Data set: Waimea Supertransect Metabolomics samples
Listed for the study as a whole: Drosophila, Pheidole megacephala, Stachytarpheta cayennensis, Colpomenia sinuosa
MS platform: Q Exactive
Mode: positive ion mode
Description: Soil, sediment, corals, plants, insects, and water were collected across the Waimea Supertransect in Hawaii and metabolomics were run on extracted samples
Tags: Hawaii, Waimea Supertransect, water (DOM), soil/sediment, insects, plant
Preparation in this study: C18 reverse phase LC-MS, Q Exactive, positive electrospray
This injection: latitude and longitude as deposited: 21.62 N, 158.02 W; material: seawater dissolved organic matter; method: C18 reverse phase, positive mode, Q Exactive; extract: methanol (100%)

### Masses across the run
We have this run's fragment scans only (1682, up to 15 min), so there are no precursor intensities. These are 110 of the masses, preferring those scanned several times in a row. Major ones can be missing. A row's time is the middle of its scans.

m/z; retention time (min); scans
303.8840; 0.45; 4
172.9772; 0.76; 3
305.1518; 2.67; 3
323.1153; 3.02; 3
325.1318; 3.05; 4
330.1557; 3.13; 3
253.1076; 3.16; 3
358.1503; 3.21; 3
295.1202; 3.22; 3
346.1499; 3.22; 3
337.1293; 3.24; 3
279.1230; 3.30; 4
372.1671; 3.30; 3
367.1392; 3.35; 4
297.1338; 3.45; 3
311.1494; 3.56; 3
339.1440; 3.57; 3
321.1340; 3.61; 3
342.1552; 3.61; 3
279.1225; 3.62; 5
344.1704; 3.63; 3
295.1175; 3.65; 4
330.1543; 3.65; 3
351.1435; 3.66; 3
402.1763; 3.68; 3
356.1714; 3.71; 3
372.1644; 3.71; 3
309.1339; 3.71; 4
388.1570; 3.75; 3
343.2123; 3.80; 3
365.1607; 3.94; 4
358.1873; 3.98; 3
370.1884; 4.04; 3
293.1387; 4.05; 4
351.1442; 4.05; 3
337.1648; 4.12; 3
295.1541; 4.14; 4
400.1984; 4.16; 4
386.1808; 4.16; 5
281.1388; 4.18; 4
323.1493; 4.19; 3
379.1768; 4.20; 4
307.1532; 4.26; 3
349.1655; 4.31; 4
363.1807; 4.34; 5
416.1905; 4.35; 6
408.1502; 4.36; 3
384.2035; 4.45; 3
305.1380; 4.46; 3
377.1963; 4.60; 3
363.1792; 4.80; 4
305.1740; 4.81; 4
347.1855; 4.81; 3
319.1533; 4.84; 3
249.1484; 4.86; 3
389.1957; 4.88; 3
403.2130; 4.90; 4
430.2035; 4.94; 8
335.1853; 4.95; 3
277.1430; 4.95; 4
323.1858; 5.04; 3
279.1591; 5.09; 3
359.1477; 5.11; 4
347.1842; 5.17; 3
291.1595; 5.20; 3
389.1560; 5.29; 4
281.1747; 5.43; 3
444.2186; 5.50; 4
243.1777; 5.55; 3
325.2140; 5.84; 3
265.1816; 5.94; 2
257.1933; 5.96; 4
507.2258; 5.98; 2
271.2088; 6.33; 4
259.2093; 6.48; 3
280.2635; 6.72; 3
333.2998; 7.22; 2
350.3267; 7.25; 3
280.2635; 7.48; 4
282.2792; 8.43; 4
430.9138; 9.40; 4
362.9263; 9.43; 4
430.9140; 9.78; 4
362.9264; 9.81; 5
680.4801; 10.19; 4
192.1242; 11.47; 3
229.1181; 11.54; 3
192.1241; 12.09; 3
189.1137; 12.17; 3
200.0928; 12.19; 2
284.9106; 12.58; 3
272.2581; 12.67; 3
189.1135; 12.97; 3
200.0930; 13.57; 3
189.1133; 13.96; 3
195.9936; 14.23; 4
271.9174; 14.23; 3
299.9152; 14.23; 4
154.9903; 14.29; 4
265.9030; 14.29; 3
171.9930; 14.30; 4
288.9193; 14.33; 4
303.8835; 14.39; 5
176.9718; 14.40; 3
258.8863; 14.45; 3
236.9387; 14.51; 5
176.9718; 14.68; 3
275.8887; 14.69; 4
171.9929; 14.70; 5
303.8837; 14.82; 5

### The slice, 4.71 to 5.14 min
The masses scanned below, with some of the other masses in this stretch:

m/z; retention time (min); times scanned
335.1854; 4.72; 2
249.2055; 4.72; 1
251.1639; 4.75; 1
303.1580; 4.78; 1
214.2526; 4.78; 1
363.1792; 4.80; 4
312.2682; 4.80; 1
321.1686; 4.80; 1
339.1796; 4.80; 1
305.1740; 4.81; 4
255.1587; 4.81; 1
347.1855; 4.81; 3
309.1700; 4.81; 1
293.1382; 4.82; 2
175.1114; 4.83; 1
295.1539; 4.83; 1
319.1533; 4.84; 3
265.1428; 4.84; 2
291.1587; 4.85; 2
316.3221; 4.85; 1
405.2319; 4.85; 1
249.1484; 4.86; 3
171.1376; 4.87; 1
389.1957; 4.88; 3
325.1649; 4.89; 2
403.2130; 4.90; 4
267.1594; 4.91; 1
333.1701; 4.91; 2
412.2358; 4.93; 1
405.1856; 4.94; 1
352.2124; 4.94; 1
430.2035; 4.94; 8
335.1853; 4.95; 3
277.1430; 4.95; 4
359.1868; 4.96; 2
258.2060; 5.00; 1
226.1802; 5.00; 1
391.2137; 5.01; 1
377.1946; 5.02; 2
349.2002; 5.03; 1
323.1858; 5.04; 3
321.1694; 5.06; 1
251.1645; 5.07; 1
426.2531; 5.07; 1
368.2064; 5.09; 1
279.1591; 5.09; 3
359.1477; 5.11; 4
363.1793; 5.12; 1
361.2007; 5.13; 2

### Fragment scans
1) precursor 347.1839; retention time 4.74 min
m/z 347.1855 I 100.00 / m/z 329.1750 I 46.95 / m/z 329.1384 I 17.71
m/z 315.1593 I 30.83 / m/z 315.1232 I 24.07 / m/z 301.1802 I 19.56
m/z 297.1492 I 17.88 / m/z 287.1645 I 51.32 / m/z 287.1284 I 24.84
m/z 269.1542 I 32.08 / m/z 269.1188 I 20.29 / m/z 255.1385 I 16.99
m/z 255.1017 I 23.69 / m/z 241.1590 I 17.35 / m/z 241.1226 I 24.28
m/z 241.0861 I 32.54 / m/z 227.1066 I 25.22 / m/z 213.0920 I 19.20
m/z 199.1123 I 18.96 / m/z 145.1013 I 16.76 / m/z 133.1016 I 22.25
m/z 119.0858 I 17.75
Tentative composition C20H27O5+. (p = 0.77).
Assigned peaks:
- 119.0858 = C9H11+
- 133.1016 = C10H13+
- 145.1013 = C11H13+
- 199.1123 = C14H15O+
- 213.0920 = C14H13O2+
- 227.1066 = C15H15O2+
- 241.1226 = C16H17O2+
- 241.1590 = C17H21O+
- 255.1385 = C17H19O2+ loss of C3H8O3
- 269.1188 = C17H17O3+
- 269.1542 = C18H21O2+ loss of C2H6O3
- 287.1284 = C17H19O4+ loss of C3H8O
- 287.1645 = C18H23O3+ loss of C2H4O2
- 297.1492 = C19H21O3+
- 301.1802 = C19H25O3+ loss of CH2O2
- 315.1593 = C19H23O4+ loss of CH4O
- 329.1750 = C20H25O4+ loss of H2O
- 347.1855 = C20H27O5+ (precursor)

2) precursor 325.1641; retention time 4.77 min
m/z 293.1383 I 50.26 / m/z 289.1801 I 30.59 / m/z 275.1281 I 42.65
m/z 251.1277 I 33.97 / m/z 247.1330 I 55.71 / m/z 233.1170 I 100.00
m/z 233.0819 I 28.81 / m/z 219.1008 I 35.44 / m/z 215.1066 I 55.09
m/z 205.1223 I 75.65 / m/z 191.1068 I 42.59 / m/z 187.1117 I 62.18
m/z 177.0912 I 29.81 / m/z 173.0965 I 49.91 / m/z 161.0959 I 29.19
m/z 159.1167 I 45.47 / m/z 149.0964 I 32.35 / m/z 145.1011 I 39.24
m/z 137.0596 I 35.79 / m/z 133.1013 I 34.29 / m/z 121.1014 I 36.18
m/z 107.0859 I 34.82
C17H25O6+; most likely C17H24O6 as [M+H]+. No structure assigned. (p = 0.89).
Assigned peaks:
- 107.0859 = C8H11+
- 121.1014 = C9H13+
- 133.1013 = C10H13+
- 137.0596 = C8H9O2+
- 145.1011 = C11H13+
- 149.0964 = C10H13O+
- 159.1167 = C12H15+
- 161.0959 = C11H13O+
- 173.0965 = C12H13O+
- 177.0912 = C11H13O2+
- 187.1117 = C13H15O+
- 191.1068 = C12H15O2+
- 205.1223 = C13H17O2+
- 215.1066 = C14H15O2+
- 219.1008 = C13H15O3+
- 233.1170 = C14H17O3+ loss of C3H8O3
- 247.1330 = C15H19O3+ loss of C2H6O3
- 251.1277 = C14H19O4+ loss of C3H6O2
- 275.1281 = C16H19O4+
- 293.1383 = C16H21O5+ loss of CH4O

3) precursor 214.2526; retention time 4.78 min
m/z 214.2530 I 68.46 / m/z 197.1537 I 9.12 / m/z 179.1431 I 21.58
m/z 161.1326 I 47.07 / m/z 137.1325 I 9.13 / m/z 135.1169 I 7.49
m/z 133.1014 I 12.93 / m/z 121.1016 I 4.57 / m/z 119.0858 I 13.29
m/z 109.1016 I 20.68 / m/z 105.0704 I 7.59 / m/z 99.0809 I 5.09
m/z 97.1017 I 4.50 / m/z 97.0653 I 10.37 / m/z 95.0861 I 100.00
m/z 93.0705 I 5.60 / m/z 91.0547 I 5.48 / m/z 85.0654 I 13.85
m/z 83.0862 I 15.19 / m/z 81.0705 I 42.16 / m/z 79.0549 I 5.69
Tentative composition C14H32N+.

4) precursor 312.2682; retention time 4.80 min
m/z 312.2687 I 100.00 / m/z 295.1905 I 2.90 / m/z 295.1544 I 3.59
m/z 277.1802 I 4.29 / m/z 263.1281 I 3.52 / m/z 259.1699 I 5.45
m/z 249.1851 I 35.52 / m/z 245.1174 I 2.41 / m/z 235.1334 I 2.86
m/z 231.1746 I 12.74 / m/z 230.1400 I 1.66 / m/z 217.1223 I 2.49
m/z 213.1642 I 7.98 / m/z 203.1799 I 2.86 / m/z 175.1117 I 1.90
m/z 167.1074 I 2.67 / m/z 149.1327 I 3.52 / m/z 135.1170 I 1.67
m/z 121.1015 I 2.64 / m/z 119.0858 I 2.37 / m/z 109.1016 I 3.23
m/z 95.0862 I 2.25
By mass alone: 149.1327 C11H17+, 121.1015 C9H13+, 119.0858 C9H11+, 109.1016 C8H13+, 95.0862 C7H11+.

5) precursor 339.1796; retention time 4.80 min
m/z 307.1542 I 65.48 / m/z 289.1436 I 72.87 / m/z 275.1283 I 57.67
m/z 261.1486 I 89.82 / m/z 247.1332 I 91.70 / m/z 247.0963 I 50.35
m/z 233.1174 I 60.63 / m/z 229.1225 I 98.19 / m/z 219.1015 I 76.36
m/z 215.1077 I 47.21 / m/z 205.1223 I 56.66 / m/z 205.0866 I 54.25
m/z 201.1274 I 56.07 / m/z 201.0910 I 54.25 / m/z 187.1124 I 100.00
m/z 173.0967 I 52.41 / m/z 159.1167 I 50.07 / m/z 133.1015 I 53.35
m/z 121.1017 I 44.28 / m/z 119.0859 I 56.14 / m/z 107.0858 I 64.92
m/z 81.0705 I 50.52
C18H27O6+; most likely C18H26O6 as [M+H]+. No structure assigned. (p = 0.86).
Assigned peaks:
- 81.0705 = C6H9+
- 107.0858 = C8H11+
- 119.0859 = C9H11+
- 121.1017 = C9H13+
- 133.1015 = C10H13+
- 159.1167 = C12H15+
- 173.0967 = C12H13O+
- 187.1124 = C13H15O+
- 201.1274 = C14H17O+
- 205.0866 = C12H13O3+
- 205.1223 = C13H17O2+
- 219.1015 = C13H15O3+
- 229.1225 = C15H17O2+
- 233.1174 = C14H17O3+
- 247.1332 = C15H19O3+ loss of C3H8O3
- 261.1486 = C16H21O3+ loss of C2H6O3
- 275.1283 = C16H19O4+
- 289.1436 = C17H21O4+
- 307.1542 = C17H23O5+ loss of CH4O

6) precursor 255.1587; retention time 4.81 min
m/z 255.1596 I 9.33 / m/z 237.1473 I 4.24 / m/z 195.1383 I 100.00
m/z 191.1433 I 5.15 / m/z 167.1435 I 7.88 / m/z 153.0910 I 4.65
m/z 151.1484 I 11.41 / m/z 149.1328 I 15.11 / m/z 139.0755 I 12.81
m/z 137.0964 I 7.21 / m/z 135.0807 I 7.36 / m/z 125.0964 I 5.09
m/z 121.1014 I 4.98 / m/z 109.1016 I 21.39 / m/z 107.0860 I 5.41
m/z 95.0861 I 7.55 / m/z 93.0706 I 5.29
C14H23O4+; most likely C14H22O4 as [M+H]+. No structure assigned. (p = 0.89).
Assigned peaks:
- 93.0706 = C7H9+
- 95.0861 = C7H11+
- 107.0860 = C8H11+
- 109.1016 = C8H13+
- 121.1014 = C9H13+
- 125.0964 = C8H13O+
- 135.0807 = C9H11O+
- 137.0964 = C9H13O+
- 139.0755 = C8H11O2+
- 149.1328 = C11H17+
- 151.1484 = C11H19+
- 153.0910 = C9H13O2+
- 167.1435 = C11H19O+ loss of C3H4O3
- 191.1433 = C13H19O+ loss of CH2O2 + H2O
- 195.1383 = C12H19O2+ loss of C2H4O2
- 255.1596 = C14H23O4+ (precursor)

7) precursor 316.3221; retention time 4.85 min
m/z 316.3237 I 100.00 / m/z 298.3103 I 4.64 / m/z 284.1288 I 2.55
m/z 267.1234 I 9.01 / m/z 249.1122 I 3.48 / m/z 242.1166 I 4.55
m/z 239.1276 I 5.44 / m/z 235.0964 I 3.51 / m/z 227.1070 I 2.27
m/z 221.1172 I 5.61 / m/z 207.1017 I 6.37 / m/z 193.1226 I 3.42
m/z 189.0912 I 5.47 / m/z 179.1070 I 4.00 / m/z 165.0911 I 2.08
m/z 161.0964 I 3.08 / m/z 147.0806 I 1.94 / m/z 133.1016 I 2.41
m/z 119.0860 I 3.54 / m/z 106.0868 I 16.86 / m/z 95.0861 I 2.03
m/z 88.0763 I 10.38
Composition C19H42NO2+; not identified further. This scan alone may not settle the call.

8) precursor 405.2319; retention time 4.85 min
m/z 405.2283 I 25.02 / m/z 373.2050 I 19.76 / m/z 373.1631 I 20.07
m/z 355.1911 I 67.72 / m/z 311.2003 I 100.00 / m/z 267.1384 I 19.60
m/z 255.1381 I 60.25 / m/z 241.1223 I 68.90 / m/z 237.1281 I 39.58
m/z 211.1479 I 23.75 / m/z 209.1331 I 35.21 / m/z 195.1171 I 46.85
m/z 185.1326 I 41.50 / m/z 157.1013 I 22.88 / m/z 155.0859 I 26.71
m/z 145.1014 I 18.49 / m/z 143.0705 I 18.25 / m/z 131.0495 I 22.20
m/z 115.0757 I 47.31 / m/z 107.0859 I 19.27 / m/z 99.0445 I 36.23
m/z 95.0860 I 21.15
Mass differences fit CH4O to 373.2050. By mass alone: 157.1013 C12H13+, 155.0859 C12H11+, 145.1014 C11H13+, 107.0859 C8H11+, 95.0860 C7H11+.

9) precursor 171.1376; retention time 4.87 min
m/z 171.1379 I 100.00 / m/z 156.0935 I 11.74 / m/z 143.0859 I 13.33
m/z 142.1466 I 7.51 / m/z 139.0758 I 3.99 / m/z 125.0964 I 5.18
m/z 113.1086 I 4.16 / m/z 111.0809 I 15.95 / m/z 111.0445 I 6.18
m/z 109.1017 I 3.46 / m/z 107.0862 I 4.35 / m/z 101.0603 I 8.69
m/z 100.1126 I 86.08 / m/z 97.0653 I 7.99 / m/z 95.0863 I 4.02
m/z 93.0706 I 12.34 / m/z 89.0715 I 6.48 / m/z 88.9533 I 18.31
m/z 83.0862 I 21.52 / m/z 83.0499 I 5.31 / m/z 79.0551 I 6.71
C10H19O2+; most likely C10H18O2 as [M+H]+. No structure assigned.

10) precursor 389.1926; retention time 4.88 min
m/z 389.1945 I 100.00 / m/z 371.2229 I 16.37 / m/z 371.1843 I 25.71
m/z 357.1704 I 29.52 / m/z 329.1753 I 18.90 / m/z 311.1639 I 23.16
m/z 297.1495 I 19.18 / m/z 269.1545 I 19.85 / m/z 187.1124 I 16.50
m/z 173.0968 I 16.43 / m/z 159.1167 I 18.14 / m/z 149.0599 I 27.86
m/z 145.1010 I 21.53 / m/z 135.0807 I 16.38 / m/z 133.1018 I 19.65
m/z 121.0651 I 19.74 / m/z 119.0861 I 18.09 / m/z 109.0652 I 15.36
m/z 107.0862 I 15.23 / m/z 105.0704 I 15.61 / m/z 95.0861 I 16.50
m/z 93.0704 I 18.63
Tentative composition C20H30NaO6+. (p = 0.58).
Assigned peaks:
- 93.0704 = C7H9+
- 95.0861 = C7H11+
- 105.0704 = C8H9+
- 107.0862 = C8H11+
- 109.0652 = C7H9O+
- 119.0861 = C9H11+
- 121.0651 = C8H9O+
- 133.1018 = C10H13+
- 135.0807 = C9H11O+
- 145.1010 = C11H13+
- 149.0599 = C9H9O2+
- 159.1167 = C12H15+
- 173.0968 = C12H13O+
- 187.1124 = C13H15O+
- 269.1545 = C18H21O2+
- 297.1495 = C19H21O3+
- 357.1704 = C19H26NaO5+ loss of CH4O
- 371.1843 = C20H28NaO5+ loss of H2O
- 389.1945 = C20H30NaO6+ (precursor)

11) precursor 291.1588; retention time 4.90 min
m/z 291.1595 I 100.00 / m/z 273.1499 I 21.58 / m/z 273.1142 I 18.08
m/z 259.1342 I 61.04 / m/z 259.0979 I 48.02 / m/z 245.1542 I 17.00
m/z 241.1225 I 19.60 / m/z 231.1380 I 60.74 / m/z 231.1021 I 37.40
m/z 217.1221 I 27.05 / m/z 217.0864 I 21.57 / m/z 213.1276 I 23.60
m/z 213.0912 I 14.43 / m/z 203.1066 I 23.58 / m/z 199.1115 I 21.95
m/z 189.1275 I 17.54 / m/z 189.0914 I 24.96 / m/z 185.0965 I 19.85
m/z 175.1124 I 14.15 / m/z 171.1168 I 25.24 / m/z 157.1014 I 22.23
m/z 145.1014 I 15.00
Composition C17H23O4+; not identified further. (p = 1.00).
Assigned peaks:
- 145.1014 = C11H13+
- 157.1014 = C12H13+
- 171.1168 = C13H15+
- 175.1124 = C12H15O+
- 185.0965 = C13H13O+
- 189.0914 = C12H13O2+
- 189.1275 = C13H17O+
- 199.1115 = C14H15O+ loss of C3H8O3
- 203.1066 = C13H15O2+ loss of C4H8O2
- 213.0912 = C14H13O2+
- 213.1276 = C15H17O+ loss of C2H6O3
- 217.0864 = C13H13O3+ loss of C4H10O
- 217.1221 = C14H17O2+ loss of C3H6O2
- 231.1021 = C14H15O3+ loss of C3H8O
- 231.1380 = C15H19O2+ loss of C2H4O2
- 241.1225 = C16H17O2+
- 245.1542 = C16H21O2+ loss of CH2O2
- 259.1342 = C16H19O3+ loss of CH4O
- 273.1499 = C17H21O3+ loss of H2O
- 291.1595 = C17H23O4+ (precursor)

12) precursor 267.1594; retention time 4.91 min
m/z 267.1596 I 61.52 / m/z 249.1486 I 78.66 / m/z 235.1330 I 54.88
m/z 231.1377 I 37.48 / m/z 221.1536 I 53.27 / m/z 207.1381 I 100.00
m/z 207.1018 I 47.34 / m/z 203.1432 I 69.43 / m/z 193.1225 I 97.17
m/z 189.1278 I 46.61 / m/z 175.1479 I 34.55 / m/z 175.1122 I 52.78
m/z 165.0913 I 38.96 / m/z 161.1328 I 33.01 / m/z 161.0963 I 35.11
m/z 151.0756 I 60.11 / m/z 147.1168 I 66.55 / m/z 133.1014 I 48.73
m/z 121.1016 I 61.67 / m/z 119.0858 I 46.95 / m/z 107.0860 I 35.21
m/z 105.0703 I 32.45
Composition C15H23O4+; not identified further. (p = 1.00).
Assigned peaks:
- 105.0703 = C8H9+
- 107.0860 = C8H11+
- 119.0858 = C9H11+
- 121.1016 = C9H13+
- 133.1014 = C10H13+
- 147.1168 = C11H15+
- 151.0756 = C9H11O2+
- 161.0963 = C11H13O+
- 161.1328 = C12H17+
- 165.0913 = C10H13O2+
- 175.1122 = C12H15O+ loss of C3H8O3
- 175.1479 = C13H19+ loss of C2H4O4
- 189.1278 = C13H17O+ loss of C2H6O3
- 193.1225 = C12H17O2+ loss of C3H6O2
- 203.1432 = C14H19O+ loss of CH2O2 + H2O
- 207.1018 = C12H15O3+ loss of C3H8O
- 207.1381 = C13H19O2+ loss of C2H4O2
- 221.1536 = C14H21O2+ loss of CH2O2
- 231.1377 = C15H19O2+ loss of 2 H2O
- 235.1330 = C14H19O3+ loss of CH4O
- 249.1486 = C15H21O3+ loss of H2O
- 267.1596 = C15H23O4+ (precursor)

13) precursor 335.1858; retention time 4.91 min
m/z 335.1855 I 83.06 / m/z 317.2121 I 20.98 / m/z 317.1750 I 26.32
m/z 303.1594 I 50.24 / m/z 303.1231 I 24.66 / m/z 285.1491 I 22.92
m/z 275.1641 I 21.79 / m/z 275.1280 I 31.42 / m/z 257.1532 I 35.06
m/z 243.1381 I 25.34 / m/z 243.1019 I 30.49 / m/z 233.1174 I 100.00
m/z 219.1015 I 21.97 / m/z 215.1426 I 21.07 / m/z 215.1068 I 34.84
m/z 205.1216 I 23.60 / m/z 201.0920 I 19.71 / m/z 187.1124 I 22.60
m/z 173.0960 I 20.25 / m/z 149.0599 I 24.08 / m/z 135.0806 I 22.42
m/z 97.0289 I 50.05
Composition C19H27O5+; not identified further. (p = 1.00).
Assigned peaks:
- 97.0289 = C5H5O2+
- 135.0806 = C9H11O+
- 149.0599 = C9H9O2+
- 173.0960 = C12H13O+
- 187.1124 = C13H15O+
- 201.0920 = C13H13O2+
- 205.1216 = C13H17O2+
- 215.1068 = C14H15O2+
- 215.1426 = C15H19O+
- 219.1015 = C13H15O3+
- 233.1174 = C14H17O3+
- 243.1381 = C16H19O2+ loss of C3H8O3
- 257.1532 = C17H21O2+ loss of C2H6O3
- 275.1280 = C16H19O4+ loss of C3H8O
- 275.1641 = C17H23O3+ loss of C2H4O2
- 285.1491 = C18H21O3+
- 303.1594 = C18H23O4+ loss of CH4O
- 317.1750 = C19H25O4+ loss of H2O
- 335.1855 = C19H27O5+ (precursor)

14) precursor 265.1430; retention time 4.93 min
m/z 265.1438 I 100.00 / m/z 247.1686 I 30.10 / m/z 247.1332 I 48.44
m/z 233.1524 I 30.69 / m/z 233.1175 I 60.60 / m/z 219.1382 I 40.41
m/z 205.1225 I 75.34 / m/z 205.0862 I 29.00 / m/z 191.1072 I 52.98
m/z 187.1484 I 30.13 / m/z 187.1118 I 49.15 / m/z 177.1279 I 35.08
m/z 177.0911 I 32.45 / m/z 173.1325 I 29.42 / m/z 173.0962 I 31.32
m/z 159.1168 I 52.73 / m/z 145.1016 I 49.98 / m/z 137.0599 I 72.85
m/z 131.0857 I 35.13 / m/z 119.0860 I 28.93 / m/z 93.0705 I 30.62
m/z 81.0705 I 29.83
Composition C15H21O4+; not identified further. (p = 1.00).
Assigned peaks:
- 81.0705 = C6H9+
- 93.0705 = C7H9+
- 119.0860 = C9H11+
- 131.0857 = C10H11+
- 137.0599 = C8H9O2+
- 145.1016 = C11H13+
- 159.1168 = C12H15+
- 173.0962 = C12H13O+ loss of C3H8O3
- 173.1325 = C13H17+ loss of C2H4O4
- 177.0911 = C11H13O2+ loss of C4H8O2
- 177.1279 = C12H17O+ loss of C3H4O3
- 187.1118 = C13H15O+ loss of C2H6O3
- 187.1484 = C14H19+ loss of CH2O4
- 191.1072 = C12H15O2+ loss of C3H6O2
- 205.0862 = C12H13O3+ loss of C3H8O
- 205.1225 = C13H17O2+ loss of C2H4O2
- 219.1382 = C14H19O2+ loss of CH2O2
- 233.1175 = C14H17O3+ loss of CH4O
- 247.1332 = C15H19O3+ loss of H2O
- 265.1438 = C15H21O4+ (precursor)

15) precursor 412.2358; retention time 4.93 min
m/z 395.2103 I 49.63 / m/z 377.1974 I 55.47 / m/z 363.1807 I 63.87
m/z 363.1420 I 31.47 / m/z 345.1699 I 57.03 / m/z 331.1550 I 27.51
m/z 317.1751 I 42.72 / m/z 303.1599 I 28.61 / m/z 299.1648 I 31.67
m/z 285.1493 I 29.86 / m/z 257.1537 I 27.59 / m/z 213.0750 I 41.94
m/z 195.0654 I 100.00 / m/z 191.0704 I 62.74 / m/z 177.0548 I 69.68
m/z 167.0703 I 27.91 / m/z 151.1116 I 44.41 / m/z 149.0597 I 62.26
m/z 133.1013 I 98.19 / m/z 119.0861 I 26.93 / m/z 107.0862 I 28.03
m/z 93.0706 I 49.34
Tentative composition C21H34NO7+. This scan alone may not settle the call. (p = 0.70).
Assigned peaks:
- 93.0706 = C7H9+
- 107.0862 = C8H11+
- 119.0861 = C9H11+
- 133.1013 = C10H13+
- 149.0597 = C9H9O2+
- 151.1116 = C10H15O+
- 167.0703 = C9H11O3+
- 177.0548 = C10H9O3+
- 191.0704 = C11H11O3+
- 195.0654 = C10H11O4+
- 213.0750 = C10H13O5+
- 285.1493 = C18H21O3+
- 299.1648 = C19H23O3+
- 303.1599 = C18H23O4+
- 317.1751 = C19H25O4+
- 331.1550 = C19H23O5+
- 345.1699 = C20H25O5+
- 363.1807 = C20H27O6+
- 377.1974 = C21H29O6+ loss of H2O + NH3
- 395.2103 = C21H31O7+ loss of NH3

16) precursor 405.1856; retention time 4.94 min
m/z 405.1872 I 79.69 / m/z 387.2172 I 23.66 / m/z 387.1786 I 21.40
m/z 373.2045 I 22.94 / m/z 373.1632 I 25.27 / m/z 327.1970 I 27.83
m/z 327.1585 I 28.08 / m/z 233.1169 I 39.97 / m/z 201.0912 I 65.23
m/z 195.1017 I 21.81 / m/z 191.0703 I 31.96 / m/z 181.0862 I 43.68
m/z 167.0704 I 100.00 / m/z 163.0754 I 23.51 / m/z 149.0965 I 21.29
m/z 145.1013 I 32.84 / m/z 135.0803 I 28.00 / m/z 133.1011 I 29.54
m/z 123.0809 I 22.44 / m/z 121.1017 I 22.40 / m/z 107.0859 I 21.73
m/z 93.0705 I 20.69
By mass alone: 145.1013 C11H13+, 133.1011 C10H13+, 121.1017 C9H13+, 107.0859 C8H11+, 93.0705 C7H9+.

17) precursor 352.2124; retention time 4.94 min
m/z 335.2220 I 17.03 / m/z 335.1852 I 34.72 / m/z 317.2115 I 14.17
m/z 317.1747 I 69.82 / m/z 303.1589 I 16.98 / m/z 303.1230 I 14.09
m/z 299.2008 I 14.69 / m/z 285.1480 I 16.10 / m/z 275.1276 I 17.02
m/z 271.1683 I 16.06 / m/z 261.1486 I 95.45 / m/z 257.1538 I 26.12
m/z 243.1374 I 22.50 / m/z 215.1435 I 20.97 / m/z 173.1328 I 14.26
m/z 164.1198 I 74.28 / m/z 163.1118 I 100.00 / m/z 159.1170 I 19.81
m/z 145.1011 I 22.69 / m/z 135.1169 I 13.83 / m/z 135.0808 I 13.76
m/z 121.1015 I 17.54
Likely calcium adduct ion: CaC15H36O6+. (p = 0.61)

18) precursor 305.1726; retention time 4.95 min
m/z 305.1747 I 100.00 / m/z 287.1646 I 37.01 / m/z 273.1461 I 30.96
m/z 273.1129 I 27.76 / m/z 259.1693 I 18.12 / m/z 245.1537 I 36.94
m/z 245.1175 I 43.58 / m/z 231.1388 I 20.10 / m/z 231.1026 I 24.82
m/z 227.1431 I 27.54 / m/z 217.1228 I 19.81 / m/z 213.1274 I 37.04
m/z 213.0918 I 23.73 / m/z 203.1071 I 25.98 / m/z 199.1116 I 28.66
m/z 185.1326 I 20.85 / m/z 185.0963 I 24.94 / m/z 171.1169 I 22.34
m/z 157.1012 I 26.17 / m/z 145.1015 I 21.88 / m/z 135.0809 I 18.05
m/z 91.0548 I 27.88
Composition C18H25O4+; not identified further. (p = 1.00).
Assigned peaks:
- 91.0548 = C7H7+
- 135.0809 = C9H11O+
- 145.1015 = C11H13+
- 157.1012 = C12H13+
- 171.1169 = C13H15+
- 185.0963 = C13H13O+
- 185.1326 = C14H17+
- 199.1116 = C14H15O+
- 203.1071 = C13H15O2+
- 213.1274 = C15H17O+ loss of C3H8O3
- 217.1228 = C14H17O2+ loss of C4H8O2
- 227.1431 = C16H19O+ loss of C2H6O3
- 231.1026 = C14H15O3+ loss of C4H10O
- 231.1388 = C15H19O2+ loss of C3H6O2
- 245.1175 = C15H17O3+ loss of C3H8O
- 245.1537 = C16H21O2+ loss of C2H4O2
- 259.1693 = C17H23O2+ loss of CH2O2
- 287.1646 = C18H23O3+ loss of H2O
- 305.1747 = C18H25O4+ (precursor)

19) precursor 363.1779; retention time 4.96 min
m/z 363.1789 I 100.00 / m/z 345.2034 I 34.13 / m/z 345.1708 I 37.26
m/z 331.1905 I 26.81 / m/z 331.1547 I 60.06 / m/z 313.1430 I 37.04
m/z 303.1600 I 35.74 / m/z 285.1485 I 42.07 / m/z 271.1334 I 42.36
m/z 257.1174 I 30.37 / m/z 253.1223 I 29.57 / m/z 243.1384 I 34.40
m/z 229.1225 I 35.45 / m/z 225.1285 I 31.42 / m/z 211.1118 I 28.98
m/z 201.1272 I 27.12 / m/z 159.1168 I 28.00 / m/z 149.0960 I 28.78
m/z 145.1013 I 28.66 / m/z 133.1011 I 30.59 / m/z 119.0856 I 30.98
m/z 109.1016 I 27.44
Tentative composition C20H27O6+. This scan alone may not settle the call. (p = 0.60).
Assigned peaks:
- 109.1016 = C8H13+
- 119.0856 = C9H11+
- 133.1011 = C10H13+
- 145.1013 = C11H13+
- 149.0960 = C10H13O+
- 159.1168 = C12H15+
- 201.1272 = C14H17O+
- 211.1118 = C15H15O+
- 225.1285 = C16H17O+
- 229.1225 = C15H17O2+
- 243.1384 = C16H19O2+
- 253.1223 = C17H17O2+
- 257.1174 = C16H17O3+
- 271.1334 = C17H19O3+ loss of C3H8O3
- 285.1485 = C18H21O3+ loss of C2H6O3
- 303.1600 = C18H23O4+ loss of C2H4O2
- 313.1430 = C19H21O4+
- 331.1547 = C19H23O5+ loss of CH4O
- 345.1708 = C20H25O5+ loss of H2O
- 363.1789 = C20H27O6+ (precursor)

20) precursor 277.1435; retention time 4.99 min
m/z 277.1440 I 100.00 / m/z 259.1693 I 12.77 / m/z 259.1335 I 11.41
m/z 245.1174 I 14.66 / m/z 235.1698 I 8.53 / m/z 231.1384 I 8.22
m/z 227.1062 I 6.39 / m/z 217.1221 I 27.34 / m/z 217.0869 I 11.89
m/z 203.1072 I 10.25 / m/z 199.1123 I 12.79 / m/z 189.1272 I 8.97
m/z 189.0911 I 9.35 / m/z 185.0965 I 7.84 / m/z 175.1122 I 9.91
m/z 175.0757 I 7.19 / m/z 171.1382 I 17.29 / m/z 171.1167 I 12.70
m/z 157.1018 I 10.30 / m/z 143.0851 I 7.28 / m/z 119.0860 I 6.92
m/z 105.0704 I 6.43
Composition C16H21O4+; not identified further. (p = 1.00).
Assigned peaks:
- 105.0704 = C8H9+
- 119.0860 = C9H11+
- 143.0851 = C11H11+
- 157.1018 = C12H13+
- 171.1167 = C13H15+
- 175.0757 = C11H11O2+
- 175.1122 = C12H15O+
- 185.0965 = C13H13O+ loss of C3H8O3
- 189.0911 = C12H13O2+ loss of C4H8O2
- 189.1272 = C13H17O+ loss of C3H4O3
- 199.1123 = C14H15O+ loss of C2H6O3
- 203.1072 = C13H15O2+ loss of C3H6O2
- 217.0869 = C13H13O3+ loss of C3H8O
- 217.1221 = C14H17O2+ loss of C2H4O2
- 227.1062 = C15H15O2+
- 231.1384 = C15H19O2+ loss of CH2O2
- 245.1174 = C15H17O3+ loss of CH4O
- 259.1335 = C16H19O3+ loss of H2O
- 277.1440 = C16H21O4+ (precursor)

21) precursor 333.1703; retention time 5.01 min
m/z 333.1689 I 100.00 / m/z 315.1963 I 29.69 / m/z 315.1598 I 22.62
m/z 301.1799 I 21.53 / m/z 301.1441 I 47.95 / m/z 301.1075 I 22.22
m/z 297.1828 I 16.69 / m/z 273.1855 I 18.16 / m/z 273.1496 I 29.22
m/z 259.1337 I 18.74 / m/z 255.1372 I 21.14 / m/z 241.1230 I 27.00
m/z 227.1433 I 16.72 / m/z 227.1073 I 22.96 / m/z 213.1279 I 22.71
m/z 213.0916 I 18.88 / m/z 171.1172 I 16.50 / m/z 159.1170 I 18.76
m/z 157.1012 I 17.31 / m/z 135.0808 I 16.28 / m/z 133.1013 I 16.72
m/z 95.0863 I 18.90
Composition C19H25O5+; not identified further. (p = 1.00).
Assigned peaks:
- 95.0863 = C7H11+
- 133.1013 = C10H13+
- 135.0808 = C9H11O+
- 157.1012 = C12H13+
- 159.1170 = C12H15+
- 171.1172 = C13H15+
- 213.0916 = C14H13O2+
- 213.1279 = C15H17O+
- 227.1073 = C15H15O2+
- 227.1433 = C16H19O+
- 241.1230 = C16H17O2+ loss of C3H8O3
- 255.1372 = C17H19O2+ loss of C2H6O3
- 259.1337 = C16H19O3+ loss of C3H6O2
- 273.1496 = C17H21O3+ loss of C2H4O2
- 301.1441 = C18H21O4+ loss of CH4O
- 315.1598 = C19H23O4+ loss of H2O
- 333.1689 = C19H25O5+ (precursor)

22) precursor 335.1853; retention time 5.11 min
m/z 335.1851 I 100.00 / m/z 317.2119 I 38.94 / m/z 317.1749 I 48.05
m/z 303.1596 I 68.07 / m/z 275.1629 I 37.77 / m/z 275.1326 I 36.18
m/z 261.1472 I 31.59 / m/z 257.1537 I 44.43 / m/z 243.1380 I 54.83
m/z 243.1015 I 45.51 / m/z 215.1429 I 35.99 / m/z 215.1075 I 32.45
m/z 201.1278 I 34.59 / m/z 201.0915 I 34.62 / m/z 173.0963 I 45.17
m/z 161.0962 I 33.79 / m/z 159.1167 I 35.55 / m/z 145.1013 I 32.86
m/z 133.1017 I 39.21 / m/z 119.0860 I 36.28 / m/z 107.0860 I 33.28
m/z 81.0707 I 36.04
Composition C19H27O5+; not identified further. (p = 0.96).
Assigned peaks:
- 81.0707 = C6H9+
- 107.0860 = C8H11+
- 119.0860 = C9H11+
- 133.1017 = C10H13+
- 145.1013 = C11H13+
- 159.1167 = C12H15+
- 161.0962 = C11H13O+
- 173.0963 = C12H13O+
- 201.0915 = C13H13O2+
- 201.1278 = C14H17O+
- 215.1075 = C14H15O2+
- 215.1429 = C15H19O+
- 243.1380 = C16H19O2+ loss of C3H8O3
- 257.1537 = C17H21O2+ loss of C2H6O3
- 303.1596 = C18H23O4+ loss of CH4O
- 317.1749 = C19H25O4+ loss of H2O
- 335.1851 = C19H27O5+ (precursor)

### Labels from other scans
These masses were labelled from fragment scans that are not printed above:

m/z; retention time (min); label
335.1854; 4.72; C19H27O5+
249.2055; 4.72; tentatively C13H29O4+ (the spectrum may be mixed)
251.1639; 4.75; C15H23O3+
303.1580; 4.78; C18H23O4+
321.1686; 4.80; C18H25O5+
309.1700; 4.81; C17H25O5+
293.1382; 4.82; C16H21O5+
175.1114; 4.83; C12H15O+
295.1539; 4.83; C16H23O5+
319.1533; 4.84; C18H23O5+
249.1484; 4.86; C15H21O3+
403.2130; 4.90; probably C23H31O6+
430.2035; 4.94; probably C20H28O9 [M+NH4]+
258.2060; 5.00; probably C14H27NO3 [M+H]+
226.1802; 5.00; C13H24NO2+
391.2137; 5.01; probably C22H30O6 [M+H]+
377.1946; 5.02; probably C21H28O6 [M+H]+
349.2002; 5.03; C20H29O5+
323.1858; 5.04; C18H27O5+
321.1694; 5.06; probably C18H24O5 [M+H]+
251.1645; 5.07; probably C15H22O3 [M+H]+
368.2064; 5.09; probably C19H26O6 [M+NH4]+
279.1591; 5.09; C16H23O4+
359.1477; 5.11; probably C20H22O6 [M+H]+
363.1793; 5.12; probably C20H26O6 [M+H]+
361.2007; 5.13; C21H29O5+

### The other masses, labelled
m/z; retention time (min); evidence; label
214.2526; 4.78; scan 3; tentatively C14H32N+
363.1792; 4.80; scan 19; tentatively C20H27O6+
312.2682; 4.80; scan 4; unknown
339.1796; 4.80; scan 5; probably C18H26O6 [M+H]+
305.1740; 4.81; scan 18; C18H25O4+
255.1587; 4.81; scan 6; probably C14H22O4 [M+H]+
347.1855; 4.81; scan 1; tentatively C20H27O5+
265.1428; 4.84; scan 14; C15H21O4+
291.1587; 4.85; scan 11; C17H23O4+
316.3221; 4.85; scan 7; probably C19H42NO2+
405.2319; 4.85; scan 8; unknown
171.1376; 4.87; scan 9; probably C10H18O2 [M+H]+
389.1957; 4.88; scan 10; tentatively C20H30NaO6+
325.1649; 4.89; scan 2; probably C17H24O6 [M+H]+
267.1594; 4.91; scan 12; C15H23O4+
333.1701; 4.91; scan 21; C19H25O5+
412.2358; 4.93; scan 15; tentatively C21H34NO7+
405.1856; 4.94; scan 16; unknown
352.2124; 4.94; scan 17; probably a calcium adduct ion
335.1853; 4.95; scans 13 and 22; C19H27O5+
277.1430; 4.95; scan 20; C16H21O4+
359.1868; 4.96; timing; probably [M+H-H2O]+ of the molecule that gives 377.1946 (C21H28O6)
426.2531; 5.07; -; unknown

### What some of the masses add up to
- At 5.02 min, 2 masses probably come from one molecule, C21H28O6: 377.1946 [M+H]+ and 359.1868 [M+H-H2O]+.